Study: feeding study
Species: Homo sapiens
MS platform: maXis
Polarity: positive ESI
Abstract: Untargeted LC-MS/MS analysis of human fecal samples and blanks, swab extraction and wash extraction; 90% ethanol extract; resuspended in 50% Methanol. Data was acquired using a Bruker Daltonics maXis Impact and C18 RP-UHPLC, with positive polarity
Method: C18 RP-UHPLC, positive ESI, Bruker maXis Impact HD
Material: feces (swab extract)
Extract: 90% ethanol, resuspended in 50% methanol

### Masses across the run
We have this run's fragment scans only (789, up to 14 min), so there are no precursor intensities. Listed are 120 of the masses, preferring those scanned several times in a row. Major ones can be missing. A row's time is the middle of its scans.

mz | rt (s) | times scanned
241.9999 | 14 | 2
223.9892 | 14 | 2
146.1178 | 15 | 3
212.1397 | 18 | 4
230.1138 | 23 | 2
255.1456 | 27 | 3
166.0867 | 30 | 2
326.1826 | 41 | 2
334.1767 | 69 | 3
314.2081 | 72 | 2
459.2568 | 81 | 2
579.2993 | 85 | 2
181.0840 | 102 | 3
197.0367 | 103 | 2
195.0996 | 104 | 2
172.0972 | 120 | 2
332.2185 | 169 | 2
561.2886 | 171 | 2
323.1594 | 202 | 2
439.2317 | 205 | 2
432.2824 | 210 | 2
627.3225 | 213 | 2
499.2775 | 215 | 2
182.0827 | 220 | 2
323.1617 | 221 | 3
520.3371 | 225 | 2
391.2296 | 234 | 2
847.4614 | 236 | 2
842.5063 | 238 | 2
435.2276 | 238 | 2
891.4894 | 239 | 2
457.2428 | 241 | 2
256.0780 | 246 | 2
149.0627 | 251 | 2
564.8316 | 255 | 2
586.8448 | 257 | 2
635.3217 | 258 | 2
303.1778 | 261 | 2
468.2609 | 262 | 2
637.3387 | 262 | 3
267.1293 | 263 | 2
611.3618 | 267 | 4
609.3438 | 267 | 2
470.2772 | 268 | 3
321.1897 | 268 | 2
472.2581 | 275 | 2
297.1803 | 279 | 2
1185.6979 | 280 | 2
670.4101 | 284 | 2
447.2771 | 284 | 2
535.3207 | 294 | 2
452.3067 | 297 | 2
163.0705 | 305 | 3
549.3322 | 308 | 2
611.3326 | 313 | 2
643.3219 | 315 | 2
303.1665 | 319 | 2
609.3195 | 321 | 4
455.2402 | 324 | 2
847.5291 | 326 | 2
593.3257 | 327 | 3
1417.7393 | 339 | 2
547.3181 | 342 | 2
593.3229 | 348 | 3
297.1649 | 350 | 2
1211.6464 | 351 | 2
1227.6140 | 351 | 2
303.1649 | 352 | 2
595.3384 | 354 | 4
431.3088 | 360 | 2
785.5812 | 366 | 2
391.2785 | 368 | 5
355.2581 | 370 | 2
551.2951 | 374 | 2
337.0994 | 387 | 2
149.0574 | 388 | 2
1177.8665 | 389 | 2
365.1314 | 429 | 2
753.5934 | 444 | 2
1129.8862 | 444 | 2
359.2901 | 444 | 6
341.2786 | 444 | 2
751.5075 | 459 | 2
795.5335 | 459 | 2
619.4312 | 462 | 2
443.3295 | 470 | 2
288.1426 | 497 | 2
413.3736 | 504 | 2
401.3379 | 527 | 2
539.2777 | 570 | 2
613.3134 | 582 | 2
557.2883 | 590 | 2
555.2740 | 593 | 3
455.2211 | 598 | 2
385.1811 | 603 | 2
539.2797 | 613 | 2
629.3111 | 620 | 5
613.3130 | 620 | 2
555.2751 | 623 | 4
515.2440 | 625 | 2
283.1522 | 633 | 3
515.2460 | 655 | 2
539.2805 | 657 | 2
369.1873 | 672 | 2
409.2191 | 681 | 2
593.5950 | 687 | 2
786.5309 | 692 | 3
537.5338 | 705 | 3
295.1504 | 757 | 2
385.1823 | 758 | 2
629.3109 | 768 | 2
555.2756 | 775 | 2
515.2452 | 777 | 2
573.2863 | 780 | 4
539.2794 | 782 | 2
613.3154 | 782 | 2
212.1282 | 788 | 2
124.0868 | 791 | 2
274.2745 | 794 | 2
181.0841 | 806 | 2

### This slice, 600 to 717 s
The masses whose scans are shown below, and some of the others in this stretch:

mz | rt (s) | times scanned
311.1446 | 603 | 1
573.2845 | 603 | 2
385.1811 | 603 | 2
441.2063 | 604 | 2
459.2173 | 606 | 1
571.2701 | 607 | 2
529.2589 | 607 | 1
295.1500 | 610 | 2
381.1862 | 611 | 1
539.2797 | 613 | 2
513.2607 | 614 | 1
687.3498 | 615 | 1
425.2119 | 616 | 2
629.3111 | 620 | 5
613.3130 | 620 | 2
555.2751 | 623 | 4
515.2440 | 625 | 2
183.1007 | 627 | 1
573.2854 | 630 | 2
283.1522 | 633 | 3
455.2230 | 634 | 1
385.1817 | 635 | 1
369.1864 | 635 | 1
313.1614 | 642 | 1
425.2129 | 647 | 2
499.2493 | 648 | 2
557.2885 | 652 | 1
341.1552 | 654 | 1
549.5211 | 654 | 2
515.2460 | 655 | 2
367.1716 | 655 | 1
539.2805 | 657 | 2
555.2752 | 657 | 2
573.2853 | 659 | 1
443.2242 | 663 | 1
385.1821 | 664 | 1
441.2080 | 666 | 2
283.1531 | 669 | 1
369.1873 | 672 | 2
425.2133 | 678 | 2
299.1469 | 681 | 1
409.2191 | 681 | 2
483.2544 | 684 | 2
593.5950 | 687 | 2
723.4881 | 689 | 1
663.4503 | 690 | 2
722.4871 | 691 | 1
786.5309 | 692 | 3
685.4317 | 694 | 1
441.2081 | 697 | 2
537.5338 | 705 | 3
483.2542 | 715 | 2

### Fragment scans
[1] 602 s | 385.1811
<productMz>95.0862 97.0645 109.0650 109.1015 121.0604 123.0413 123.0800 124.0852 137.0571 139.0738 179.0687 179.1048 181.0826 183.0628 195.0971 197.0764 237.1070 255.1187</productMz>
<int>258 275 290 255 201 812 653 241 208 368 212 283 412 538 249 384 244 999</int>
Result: Small ions: 109.1015 C8H13+, 95.0862 C7H11+.

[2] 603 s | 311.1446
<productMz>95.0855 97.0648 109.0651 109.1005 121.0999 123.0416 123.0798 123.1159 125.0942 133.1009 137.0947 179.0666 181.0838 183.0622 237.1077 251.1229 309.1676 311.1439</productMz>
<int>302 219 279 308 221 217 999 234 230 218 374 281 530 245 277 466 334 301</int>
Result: Candidate ion formulas, none certain: C11H23N2O8+, score 0.30. Losses from the precursor: C2H4O2 to 251.1229.

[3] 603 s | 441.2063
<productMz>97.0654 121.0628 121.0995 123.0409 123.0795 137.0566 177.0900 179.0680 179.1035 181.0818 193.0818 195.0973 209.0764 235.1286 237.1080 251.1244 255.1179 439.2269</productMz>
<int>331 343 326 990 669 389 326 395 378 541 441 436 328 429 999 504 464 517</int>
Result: Ion C20H34NaO9+, likely [M+Na]+ of C20H34O9; structure open. A better scan would help confirm this. Estimated probability 0.81.
Peak formulas, by exact mass:
- m/z 255.1179 C11H20NaO5+ (C9H14O4 lost)
- m/z 251.1244 C12H20NaO4+ (C8H14O5 lost)
- m/z 237.1080 C11H18NaO4+
- m/z 235.1286 C12H20NaO3+
- m/z 209.0764 C9H14NaO4+
- m/z 195.0973 C9H16NaO3+
- m/z 193.0818 C9H14NaO3+
- m/z 181.0818 C8H14NaO3+
- m/z 179.1035 C9H16NaO2+
- m/z 179.0680 C8H12NaO3+
- m/z 137.0566 C6H10NaO2+
- m/z 123.0409 C5H8NaO2+
- m/z 121.0628 C6H10NaO+
- m/z 97.0654 C6H9O+

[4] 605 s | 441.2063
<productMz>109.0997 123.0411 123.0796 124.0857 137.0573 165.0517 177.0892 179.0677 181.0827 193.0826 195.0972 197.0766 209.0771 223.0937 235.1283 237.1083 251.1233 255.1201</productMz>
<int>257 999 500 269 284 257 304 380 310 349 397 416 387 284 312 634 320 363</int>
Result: Ion C20H34NaO9+, likely [M+Na]+ of C20H34O9; structure open. A better scan would help confirm this. Estimated probability 0.80.
Peak formulas, by exact mass:
- m/z 251.1233 C12H20NaO4+ (C8H14O5 lost)
- m/z 237.1083 C11H18NaO4+
- m/z 235.1283 C12H20NaO3+
- m/z 223.0937 C10H16NaO4+
- m/z 209.0771 C9H14NaO4+
- m/z 197.0766 C8H14NaO4+
- m/z 195.0972 C9H16NaO3+
- m/z 193.0826 C9H14NaO3+
- m/z 181.0827 C8H14NaO3+
- m/z 179.0677 C8H12NaO3+
- m/z 165.0517 C7H10NaO3+
- m/z 137.0573 C6H10NaO2+
- m/z 123.0411 C5H8NaO2+

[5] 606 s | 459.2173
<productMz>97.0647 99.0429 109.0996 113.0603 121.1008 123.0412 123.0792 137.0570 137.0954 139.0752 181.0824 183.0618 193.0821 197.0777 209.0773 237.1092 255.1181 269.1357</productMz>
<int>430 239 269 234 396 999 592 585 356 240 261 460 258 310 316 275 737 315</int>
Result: Best ion formula, uncertain: C20H36NaO10+. This ion alone may not settle the call. Estimated probability 0.69.
Peak formulas, by exact mass:
- m/z 255.1181 C11H20NaO5+
- m/z 237.1092 C11H18NaO4+
- m/z 209.0773 C9H14NaO4+
- m/z 197.0777 C8H14NaO4+
- m/z 193.0821 C9H14NaO3+
- m/z 183.0618 C7H12NaO4+
- m/z 181.0824 C8H14NaO3+
- m/z 139.0752 C8H11O2+
- m/z 137.0570 C6H10NaO2+
- m/z 123.0412 C5H8NaO2+
- m/z 121.1008 C9H13+
- m/z 113.0603 C6H9O2+
- m/z 97.0647 C6H9O+

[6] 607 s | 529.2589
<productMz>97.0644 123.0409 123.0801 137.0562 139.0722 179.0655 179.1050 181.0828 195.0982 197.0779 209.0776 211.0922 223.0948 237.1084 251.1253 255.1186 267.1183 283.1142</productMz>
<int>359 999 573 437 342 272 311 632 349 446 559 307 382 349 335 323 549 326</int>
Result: No annotation.

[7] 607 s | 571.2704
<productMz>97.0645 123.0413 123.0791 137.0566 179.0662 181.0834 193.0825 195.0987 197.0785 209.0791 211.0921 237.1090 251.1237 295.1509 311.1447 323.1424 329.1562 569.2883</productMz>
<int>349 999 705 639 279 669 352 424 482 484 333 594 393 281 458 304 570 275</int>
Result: Unassigned.

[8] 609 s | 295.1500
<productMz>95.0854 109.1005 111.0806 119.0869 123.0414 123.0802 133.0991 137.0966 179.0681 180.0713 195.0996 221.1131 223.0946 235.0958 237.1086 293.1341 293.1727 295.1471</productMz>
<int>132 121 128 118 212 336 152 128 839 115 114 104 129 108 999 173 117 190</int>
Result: Best ion formula, uncertain: C14H24NaO5+. A better scan would help confirm this. Estimated probability 0.53.
Peak formulas, by exact mass:
- m/z 237.1086 C11H18NaO4+ (C3H6O lost)
- m/z 235.0958 C11H16NaO4+ (C3H8O lost)
- m/z 221.1131 C11H18NaO3+ (C3H6O2 lost)
- m/z 179.0681 C8H12NaO3+ (C6H12O2 lost)
- m/z 137.0966 C9H13O+ (C5H11NaO4 lost)
- m/z 123.0414 C5H8NaO2+ (C9H16O3 lost)
- m/z 119.0869 C9H11+
- m/z 111.0806 C7H11O+ (C7H13NaO4 lost)
- m/z 109.1005 C8H13+ (C6H11NaO5 lost)
- m/z 95.0854 C7H11+

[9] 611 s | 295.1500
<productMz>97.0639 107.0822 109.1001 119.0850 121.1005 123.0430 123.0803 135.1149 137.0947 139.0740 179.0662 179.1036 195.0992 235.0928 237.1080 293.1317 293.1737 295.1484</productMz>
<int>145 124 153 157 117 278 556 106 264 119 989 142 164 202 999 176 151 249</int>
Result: Best ion formula, uncertain: C14H24NaO5+. Possibly formed in the source. Estimated probability 0.62.
Peak formulas, by exact mass:
- m/z 295.1484 C14H24NaO5+ precursor
- m/z 237.1080 C11H18NaO4+ (C3H6O lost)
- m/z 235.0928 C11H16NaO4+ (C3H8O lost)
- m/z 195.0992 C9H16NaO3+ (C5H8O2 lost)
- m/z 179.1036 C9H16NaO2+ (C5H8O3 lost)
- m/z 179.0662 C8H12NaO3+ (C6H12O2 lost)
- m/z 121.1005 C9H13+ (C5H11NaO5 lost)
- m/z 119.0850 C9H11+

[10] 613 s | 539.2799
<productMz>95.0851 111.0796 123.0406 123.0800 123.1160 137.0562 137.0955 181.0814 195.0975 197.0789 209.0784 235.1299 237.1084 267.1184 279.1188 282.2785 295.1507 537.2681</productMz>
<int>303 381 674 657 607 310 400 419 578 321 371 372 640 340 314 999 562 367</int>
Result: Candidate ion formulas, none certain: C27H43N2O7S+, score 0.11.

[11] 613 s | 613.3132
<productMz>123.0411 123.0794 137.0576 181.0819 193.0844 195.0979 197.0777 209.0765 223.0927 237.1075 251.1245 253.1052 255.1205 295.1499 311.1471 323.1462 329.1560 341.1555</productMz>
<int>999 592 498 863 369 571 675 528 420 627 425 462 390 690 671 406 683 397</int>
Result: Candidate ion formulas, none certain: C36H46NaO7+, score 0.08.

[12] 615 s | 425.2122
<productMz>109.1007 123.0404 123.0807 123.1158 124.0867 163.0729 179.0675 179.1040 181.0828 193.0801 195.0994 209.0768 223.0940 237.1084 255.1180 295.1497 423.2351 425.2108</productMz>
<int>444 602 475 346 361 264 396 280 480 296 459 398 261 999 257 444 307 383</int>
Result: Ion C20H34NaO8+, likely [M+Na]+ of C20H34O8; structure open. Estimated probability 0.85.
Peak formulas, by exact mass:
- m/z 425.2108 C20H34NaO8+ precursor
- m/z 295.1497 C14H24NaO5+ (C6H10O3 lost)
- m/z 255.1180 C11H20NaO5+ (C9H14O3 lost)
- m/z 237.1084 C11H18NaO4+ (C9H16O4 lost)
- m/z 223.0940 C10H16NaO4+
- m/z 209.0768 C9H14NaO4+
- m/z 195.0994 C9H16NaO3+
- m/z 181.0828 C8H14NaO3+
- m/z 179.1040 C9H16NaO2+
- m/z 179.0675 C8H12NaO3+
- m/z 163.0729 C8H12NaO2+
- m/z 123.0404 C5H8NaO2+
- m/z 109.1007 C8H13+

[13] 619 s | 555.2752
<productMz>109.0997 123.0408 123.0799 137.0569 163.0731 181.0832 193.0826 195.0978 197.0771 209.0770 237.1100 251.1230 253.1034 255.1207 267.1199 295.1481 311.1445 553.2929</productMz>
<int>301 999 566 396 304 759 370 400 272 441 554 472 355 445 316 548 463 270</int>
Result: Candidate ion formulas, none certain: C26H44NaO11+, score 0.09.

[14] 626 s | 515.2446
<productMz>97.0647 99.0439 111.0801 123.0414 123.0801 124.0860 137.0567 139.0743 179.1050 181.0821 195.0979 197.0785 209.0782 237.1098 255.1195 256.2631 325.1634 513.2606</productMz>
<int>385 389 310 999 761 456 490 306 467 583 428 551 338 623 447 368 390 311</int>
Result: Best ion formula, uncertain: C21H35N6O9+. This spectrum alone may not be enough to confirm it. Estimated probability 0.61.
Peak formulas, by exact mass:
- m/z 124.0860 C6H10N3+
- m/z 111.0801 C7H11O+
- m/z 99.0439 C5H7O2+
- m/z 97.0647 C6H9O+

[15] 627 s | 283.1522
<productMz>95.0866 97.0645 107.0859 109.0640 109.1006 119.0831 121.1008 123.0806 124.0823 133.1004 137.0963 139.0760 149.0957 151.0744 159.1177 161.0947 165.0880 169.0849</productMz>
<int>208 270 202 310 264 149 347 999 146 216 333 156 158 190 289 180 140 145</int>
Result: Likely artemisinin, CC1CCC2C(C)C(=O)OC3OC4(C)CCC1C32OO4 (C15H22O5, [M+H]+). Estimated probability 0.71.
Candidates for C15H22O5 [M+H]+, with the chance of each:
- artemisinin, CC1CCC2C(C)C(=O)OC3OC4(C)CCC1C32OO4: 71%
- CC1CCC2CC(=O)OC3(C)OC4(C)CCC1C23OO4: 5%
- CC1CCC23OOC(C)(O2)C2OC3(C1)C(C)C(=O)C2C: 4%
- CC1COC2OC3(C)CCC4C(C)C(=O)CC1C24OO3: 3%
- none of these: 17%
Peak formulas, by exact mass:
- m/z 169.0849 C9H13O3+ (C6H10O2 lost)
- m/z 161.0947 C11H13O+ (C4H10O4 lost)
- m/z 159.1177 C12H15+ (C3H8O5 lost)
- m/z 151.0744 C9H11O2+ (C6H12O3 lost)
- m/z 149.0957 C10H13O+ (C5H10O4 lost)
- m/z 139.0760 C8H11O2+ (C7H12O3 lost)
- m/z 137.0963 C9H13O+ (C6H10O4 lost)
- m/z 133.1004 C10H13+ (C5H10O5 lost)
- m/z 121.1008 C9H13+ (C6H10O5 lost)
- m/z 109.1006 C8H13+ (C7H10O5 lost)
- m/z 109.0640 C7H9O+ (C8H14O4 lost)
- m/z 107.0859 C8H11+ (C7H12O5 lost)
- m/z 97.0645 C6H9O+ (C9H14O4 lost)
- m/z 95.0866 C7H11+ (C8H12O5 lost)

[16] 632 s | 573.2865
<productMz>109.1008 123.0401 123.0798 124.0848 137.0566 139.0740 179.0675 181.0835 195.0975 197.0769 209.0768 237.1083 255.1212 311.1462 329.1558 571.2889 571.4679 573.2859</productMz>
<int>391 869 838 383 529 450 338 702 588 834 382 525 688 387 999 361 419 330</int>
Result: Candidate ion formulas, none certain: C26H46NaO12+, score 0.09.

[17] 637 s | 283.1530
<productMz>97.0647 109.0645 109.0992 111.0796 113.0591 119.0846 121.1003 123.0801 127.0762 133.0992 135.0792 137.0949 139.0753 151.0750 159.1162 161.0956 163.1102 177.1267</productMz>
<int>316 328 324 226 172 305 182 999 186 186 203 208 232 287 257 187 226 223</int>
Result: Likely artemisinin, CC1CCC2C(C)C(=O)OC3OC4(C)CCC1C32OO4 (C15H22O5, [M+H]+). Estimated probability 0.70.
Candidates for C15H22O5 [M+H]+, with the chance of each:
- artemisinin, CC1CCC2C(C)C(=O)OC3OC4(C)CCC1C32OO4: 70%
- CC1CCC2CC(=O)OC3(C)OC4(C)CCC1C23OO4: 5%
- CC1CCC23OOC(C)(O2)C2OC3(C1)C(C)C(=O)C2C: 4%
- CC1COC2OC3(C)CCC4C(C)C(=O)CC1C24OO3: 3%
- none of these: 18%
Peak formulas, by exact mass:
- m/z 177.1267 C12H17O+ (C3H6O4 lost)
- m/z 163.1102 C11H15O+ (C4H8O4 lost)
- m/z 161.0956 C11H13O+ (C4H10O4 lost)
- m/z 159.1162 C12H15+ (C3H8O5 lost)
- m/z 151.0750 C9H11O2+ (C6H12O3 lost)
- m/z 139.0753 C8H11O2+ (C7H12O3 lost)
- m/z 137.0949 C9H13O+ (C6H10O4 lost)
- m/z 135.0792 C9H11O+ (C6H12O4 lost)
- m/z 127.0762 C7H11O2+ (C8H12O3 lost)
- m/z 121.1003 C9H13+ (C6H10O5 lost)
- m/z 119.0846 C9H11+ (C6H12O5 lost)
- m/z 113.0591 C6H9O2+ (C9H14O3 lost)
- m/z 111.0796 C7H11O+ (C8H12O4 lost)
- m/z 109.0645 C7H9O+ (C8H14O4 lost)
- m/z 97.0647 C6H9O+ (C9H14O4 lost)

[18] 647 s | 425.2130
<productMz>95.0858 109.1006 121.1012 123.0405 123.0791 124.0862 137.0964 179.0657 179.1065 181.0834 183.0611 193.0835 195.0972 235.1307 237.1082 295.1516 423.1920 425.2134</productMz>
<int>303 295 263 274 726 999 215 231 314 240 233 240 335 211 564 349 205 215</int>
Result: Best ion formula, uncertain: C20H34NaO8+. This spectrum alone may not be enough to confirm it. Estimated probability 0.59.
Peak formulas, by exact mass:
- m/z 425.2134 C20H34NaO8+ precursor
- m/z 237.1082 C11H18NaO4+ (C9H16O4 lost)
- m/z 195.0972 C9H16NaO3+
- m/z 193.0835 C9H14NaO3+
- m/z 183.0611 C7H12NaO4+
- m/z 181.0834 C8H14NaO3+
- m/z 179.1065 C11H15O2+
- m/z 137.0964 C9H13O+
- m/z 123.0405 C5H8NaO2+
- m/z 121.1012 C9H13+
- m/z 109.1006 C8H13+
- m/z 95.0858 C7H11+

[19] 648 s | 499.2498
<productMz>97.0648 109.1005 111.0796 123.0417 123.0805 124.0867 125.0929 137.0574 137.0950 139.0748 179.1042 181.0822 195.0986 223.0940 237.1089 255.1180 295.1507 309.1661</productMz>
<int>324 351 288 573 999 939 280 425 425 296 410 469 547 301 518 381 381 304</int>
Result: Best ion formula, uncertain: C23H40NaO10+. Estimated probability 0.56.
Peak formulas, by exact mass:
- m/z 309.1661 C15H26NaO5+ (C8H14O5 lost)
- m/z 295.1507 C14H24NaO5+
- m/z 237.1089 C11H18NaO4+
- m/z 223.0940 C10H16NaO4+
- m/z 195.0986 C9H16NaO3+
- m/z 181.0822 C8H14NaO3+
- m/z 179.1042 C9H16NaO2+
- m/z 139.0748 C8H11O2+
- m/z 137.0574 C6H10NaO2+
- m/z 123.0417 C5H8NaO2+
- m/z 109.1005 C8H13+
- m/z 97.0648 C6H9O+

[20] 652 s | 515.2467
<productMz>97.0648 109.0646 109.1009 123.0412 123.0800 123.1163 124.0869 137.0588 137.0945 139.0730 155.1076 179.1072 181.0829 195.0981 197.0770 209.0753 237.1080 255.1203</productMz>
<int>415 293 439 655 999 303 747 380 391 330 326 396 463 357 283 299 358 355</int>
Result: Best ion formula, uncertain: C21H35N6O9+. This spectrum alone may not be enough to confirm it. Estimated probability 0.70.
Peak formulas, by exact mass:
- m/z 179.1072 C11H15O2+
- m/z 155.1076 C9H15O2+
- m/z 137.0588 C8H9O2+
- m/z 124.0869 C6H10N3+
- m/z 123.1163 C9H15+
- m/z 109.1009 C8H13+
- m/z 109.0646 C7H9O+
- m/z 97.0648 C6H9O+

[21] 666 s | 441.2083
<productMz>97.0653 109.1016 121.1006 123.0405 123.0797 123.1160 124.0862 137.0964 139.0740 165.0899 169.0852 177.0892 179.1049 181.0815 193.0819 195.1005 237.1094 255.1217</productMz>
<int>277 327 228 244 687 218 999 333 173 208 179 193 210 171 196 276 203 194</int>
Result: Small ions: 109.1016 C8H13+.

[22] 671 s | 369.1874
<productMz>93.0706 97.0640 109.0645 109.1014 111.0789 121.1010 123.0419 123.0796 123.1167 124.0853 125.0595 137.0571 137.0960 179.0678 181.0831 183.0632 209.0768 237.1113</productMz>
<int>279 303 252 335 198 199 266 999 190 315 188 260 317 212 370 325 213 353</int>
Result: Ion C17H30NaO7+, likely [M+Na]+ of C17H30O7; structure open. A better scan would help confirm this. Estimated probability 0.74.
Peak formulas, by exact mass:
- m/z 237.1113 C11H18NaO4+ (C6H12O3 lost)
- m/z 209.0768 C9H14NaO4+ (C8H16O3 lost)
- m/z 183.0632 C7H12NaO4+ (C10H18O3 lost)
- m/z 181.0831 C8H14NaO3+ (C9H16O4 lost)
- m/z 179.0678 C8H12NaO3+ (C9H18O4 lost)
- m/z 137.0960 C9H13O+
- m/z 137.0571 C6H10NaO2+
- m/z 125.0595 C7H9O2+
- m/z 123.1167 C9H15+
- m/z 123.0419 C5H8NaO2+
- m/z 121.1010 C9H13+
- m/z 109.1014 C8H13+
- m/z 109.0645 C7H9O+
- m/z 93.0706 C7H9+

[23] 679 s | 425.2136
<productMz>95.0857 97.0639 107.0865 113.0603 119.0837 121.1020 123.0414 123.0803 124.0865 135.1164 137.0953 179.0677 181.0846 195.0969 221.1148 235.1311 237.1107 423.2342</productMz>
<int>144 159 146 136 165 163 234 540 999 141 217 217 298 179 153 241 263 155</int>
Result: Best ion formula, uncertain: C20H34NaO8+. This spectrum alone may not be enough to confirm it. Estimated probability 0.67.
Peak formulas, by exact mass:
- m/z 221.1148 C11H18NaO3+
- m/z 179.0677 C8H12NaO3+
- m/z 135.1164 C10H15+
- m/z 123.0414 C5H8NaO2+
- m/z 121.1020 C9H13+
- m/z 113.0603 C6H9O2+
- m/z 107.0865 C8H11+
- m/z 95.0857 C7H11+

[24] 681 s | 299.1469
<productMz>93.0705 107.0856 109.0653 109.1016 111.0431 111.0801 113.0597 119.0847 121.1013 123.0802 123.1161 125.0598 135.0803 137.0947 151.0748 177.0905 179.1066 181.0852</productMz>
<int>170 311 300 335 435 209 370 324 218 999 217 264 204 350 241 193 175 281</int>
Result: Best ion formula, uncertain: C15H23O6+. Estimated probability 0.75.
Peak formulas, by exact mass:
- m/z 181.0852 C10H13O3+ (C5H10O3 lost)
- m/z 179.1066 C11H15O2+ (C4H8O4 lost)
- m/z 177.0905 C11H13O2+ (C4H10O4 lost)
- m/z 151.0748 C9H11O2+ (C6H12O4 lost)
- m/z 137.0947 C9H13O+ (C6H10O5 lost)
- m/z 135.0803 C9H11O+ (C6H12O5 lost)
- m/z 125.0598 C7H9O2+ (C8H14O4 lost)
- m/z 123.1161 C9H15+ (C6H8O6 lost)
- m/z 121.1013 C9H13+ (C6H10O6 lost)
- m/z 119.0847 C9H11+ (C6H12O6 lost)
- m/z 113.0597 C6H9O2+ (C9H14O4 lost)
- m/z 111.0801 C7H11O+ (C8H12O5 lost)
- m/z 111.0431 C6H7O2+ (C9H16O4 lost)
- m/z 109.1016 C8H13+ (C7H10O6 lost)
- m/z 109.0653 C7H9O+ (C8H14O5 lost)
- m/z 107.0856 C8H11+ (C7H12O6 lost)
- m/z 93.0705 C7H9+

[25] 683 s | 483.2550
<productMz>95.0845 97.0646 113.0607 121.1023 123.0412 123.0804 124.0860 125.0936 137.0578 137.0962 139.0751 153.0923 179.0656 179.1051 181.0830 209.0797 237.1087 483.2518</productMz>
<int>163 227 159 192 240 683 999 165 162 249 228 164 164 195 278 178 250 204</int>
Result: Small ions: 121.1023 C9H13+.

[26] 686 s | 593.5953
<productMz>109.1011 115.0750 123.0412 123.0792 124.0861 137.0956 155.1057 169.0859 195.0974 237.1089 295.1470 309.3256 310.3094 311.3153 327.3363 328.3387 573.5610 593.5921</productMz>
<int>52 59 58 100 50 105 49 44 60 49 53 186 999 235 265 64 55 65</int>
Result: [M+H]+ of C38H76N2O2; a weak lead is CCCCCCCCCCCCCCCCCC(=O)NCCNC(=O)CCCCCCCCCCCCCCCCC or something close to it. Estimated probability 0.66.
Peak formulas, by exact mass:
- m/z 593.5921 C38H77N2O2+ precursor
- m/z 327.3363 C20H43N2O+
- m/z 310.3094 C20H40NO+
- m/z 309.3256 C20H41N2+
- m/z 155.1057 C9H15O2+
- m/z 137.0956 C9H13O+
- m/z 115.0750 C6H11O2+
- m/z 109.1011 C8H13+

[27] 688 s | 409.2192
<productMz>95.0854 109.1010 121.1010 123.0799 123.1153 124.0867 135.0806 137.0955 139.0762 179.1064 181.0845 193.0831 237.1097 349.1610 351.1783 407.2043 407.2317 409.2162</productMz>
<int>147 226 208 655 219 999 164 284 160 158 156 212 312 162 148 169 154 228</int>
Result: Best ion formula, uncertain: C20H34NaO7+. This spectrum alone may not be enough to confirm it. Estimated probability 0.65.
Peak formulas, by exact mass:
- m/z 409.2162 C20H34NaO7+ precursor
- m/z 349.1610 C17H26NaO6+ (C3H8O lost)
- m/z 193.0831 C9H14NaO3+
- m/z 179.1064 C11H15O2+
- m/z 139.0762 C8H11O2+
- m/z 137.0955 C9H13O+
- m/z 135.0806 C9H11O+
- m/z 121.1010 C9H13+
- m/z 109.1010 C8H13+
- m/z 95.0854 C7H11+

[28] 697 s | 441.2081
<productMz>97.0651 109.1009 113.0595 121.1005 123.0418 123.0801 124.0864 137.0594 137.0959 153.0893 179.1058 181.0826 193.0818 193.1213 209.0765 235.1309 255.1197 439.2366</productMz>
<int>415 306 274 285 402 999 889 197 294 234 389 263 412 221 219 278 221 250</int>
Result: Candidate ion formulas, none certain: C20H34NaO9+, score 0.09.

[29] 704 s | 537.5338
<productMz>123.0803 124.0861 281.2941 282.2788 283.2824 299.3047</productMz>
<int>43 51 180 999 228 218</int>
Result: [M+H]+ of C34H68N2O2; a weak lead is N-[2-(hexadecanoylamino)ethyl]hexadecanamide, CCCCCCCCCCCCCCCC(=O)NCCNC(=O)CCCCCCCCCCCCCCC or something close to it. Estimated probability 0.67. Class: Fatty Acyls.
Peak formulas, by exact mass:
- m/z 299.3047 C18H39N2O+
- m/z 282.2788 C18H36NO+
- m/z 281.2941 C18H37N2+

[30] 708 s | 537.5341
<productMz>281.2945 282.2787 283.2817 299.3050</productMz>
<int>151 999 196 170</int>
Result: [M+H]+ of C34H68N2O2; a weak lead is N-[2-(hexadecanoylamino)ethyl]hexadecanamide, CCCCCCCCCCCCCCCC(=O)NCCNC(=O)CCCCCCCCCCCCCCC or something close to it. Estimated probability 0.68. Class: Fatty Acyls.
Peak formulas, by exact mass:
- m/z 299.3050 C18H39N2O+
- m/z 282.2787 C18H36NO+
- m/z 281.2945 C18H37N2+

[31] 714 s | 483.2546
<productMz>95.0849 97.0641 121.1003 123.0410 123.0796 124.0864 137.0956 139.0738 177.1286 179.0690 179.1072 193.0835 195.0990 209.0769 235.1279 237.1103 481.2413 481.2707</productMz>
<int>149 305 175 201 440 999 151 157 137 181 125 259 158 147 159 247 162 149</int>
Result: Not annotated.

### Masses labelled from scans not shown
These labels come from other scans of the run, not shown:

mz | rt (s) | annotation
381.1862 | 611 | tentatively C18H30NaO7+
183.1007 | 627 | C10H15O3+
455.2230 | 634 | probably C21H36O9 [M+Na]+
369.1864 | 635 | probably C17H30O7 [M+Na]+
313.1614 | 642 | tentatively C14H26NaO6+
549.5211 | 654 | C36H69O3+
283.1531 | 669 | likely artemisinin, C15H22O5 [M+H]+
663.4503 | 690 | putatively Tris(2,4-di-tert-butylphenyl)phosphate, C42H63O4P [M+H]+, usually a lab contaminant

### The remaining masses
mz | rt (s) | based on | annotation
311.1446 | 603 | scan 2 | unlabelled
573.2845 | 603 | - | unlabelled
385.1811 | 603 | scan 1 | unlabelled
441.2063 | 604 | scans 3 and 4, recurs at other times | probably C20H34O9 [M+Na]+ (perhaps background, or a peak's tail)
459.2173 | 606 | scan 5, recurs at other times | tentatively C20H36NaO10+ (perhaps background, or a peak's tail)
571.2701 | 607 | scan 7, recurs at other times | unlabelled (perhaps background, or a peak's tail)
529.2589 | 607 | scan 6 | unlabelled
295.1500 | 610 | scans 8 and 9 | tentatively C14H24NaO5+
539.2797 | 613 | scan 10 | unlabelled
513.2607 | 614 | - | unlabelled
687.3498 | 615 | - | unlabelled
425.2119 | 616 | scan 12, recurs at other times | probably C20H34O8 [M+Na]+ (perhaps background, or a peak's tail)
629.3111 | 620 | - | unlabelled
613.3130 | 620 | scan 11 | unlabelled
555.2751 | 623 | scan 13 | unlabelled
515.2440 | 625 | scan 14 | tentatively C21H35N6O9+
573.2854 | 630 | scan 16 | unlabelled
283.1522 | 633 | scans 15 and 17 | likely artemisinin, C15H22O5 [M+H]+
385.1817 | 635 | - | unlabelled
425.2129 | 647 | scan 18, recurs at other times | tentatively C20H34NaO8+ (perhaps background, or a peak's tail)
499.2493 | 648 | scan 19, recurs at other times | tentatively C23H40NaO10+ (perhaps background, or a peak's tail)
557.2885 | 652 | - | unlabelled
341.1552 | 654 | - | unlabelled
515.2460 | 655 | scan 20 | tentatively C21H35N6O9+
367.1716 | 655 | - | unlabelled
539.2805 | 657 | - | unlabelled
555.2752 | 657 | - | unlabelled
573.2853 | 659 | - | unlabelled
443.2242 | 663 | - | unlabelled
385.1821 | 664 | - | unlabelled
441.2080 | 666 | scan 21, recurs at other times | unlabelled (perhaps background, or a peak's tail)
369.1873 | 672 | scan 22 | probably C17H30O7 [M+Na]+
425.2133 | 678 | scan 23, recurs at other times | tentatively C20H34NaO8+ (perhaps background, or a peak's tail)
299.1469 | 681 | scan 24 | tentatively C15H23O6+
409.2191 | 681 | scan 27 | tentatively C20H34NaO7+
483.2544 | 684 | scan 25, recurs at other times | unlabelled (perhaps background, or a peak's tail)
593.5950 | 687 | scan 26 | tentatively CCCCCCCCCCCCCCCCCC(=O)NCCNC(=O)CCCCCCCCCCCCCCCCC or an isomer, C38H76N2O2 [M+H]+, usually a lab contaminant
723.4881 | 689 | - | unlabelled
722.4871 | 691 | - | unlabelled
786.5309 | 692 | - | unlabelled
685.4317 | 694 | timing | probably [M+Na]+ of the molecule that gives 663.4503 (putatively Tris(2,4-di-tert-butylphenyl)phosphate), usually a lab contaminant
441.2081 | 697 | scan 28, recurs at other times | unlabelled (perhaps background, or a peak's tail)
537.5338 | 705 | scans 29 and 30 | tentatively N-[2-(hexadecanoylamino)ethyl]hexadecanamide or an isomer, C34H68N2O2 [M+H]+, usually a lab contaminant
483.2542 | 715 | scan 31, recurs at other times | unlabelled (perhaps background, or a peak's tail)

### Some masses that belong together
- At 690 s, 2 masses probably come from one molecule, putatively Tris(2,4-di-tert-butylphenyl)phosphate (C42H63O4P), usually a lab contaminant: 663.4503 [M+H]+ and 685.4317 [M+Na]+.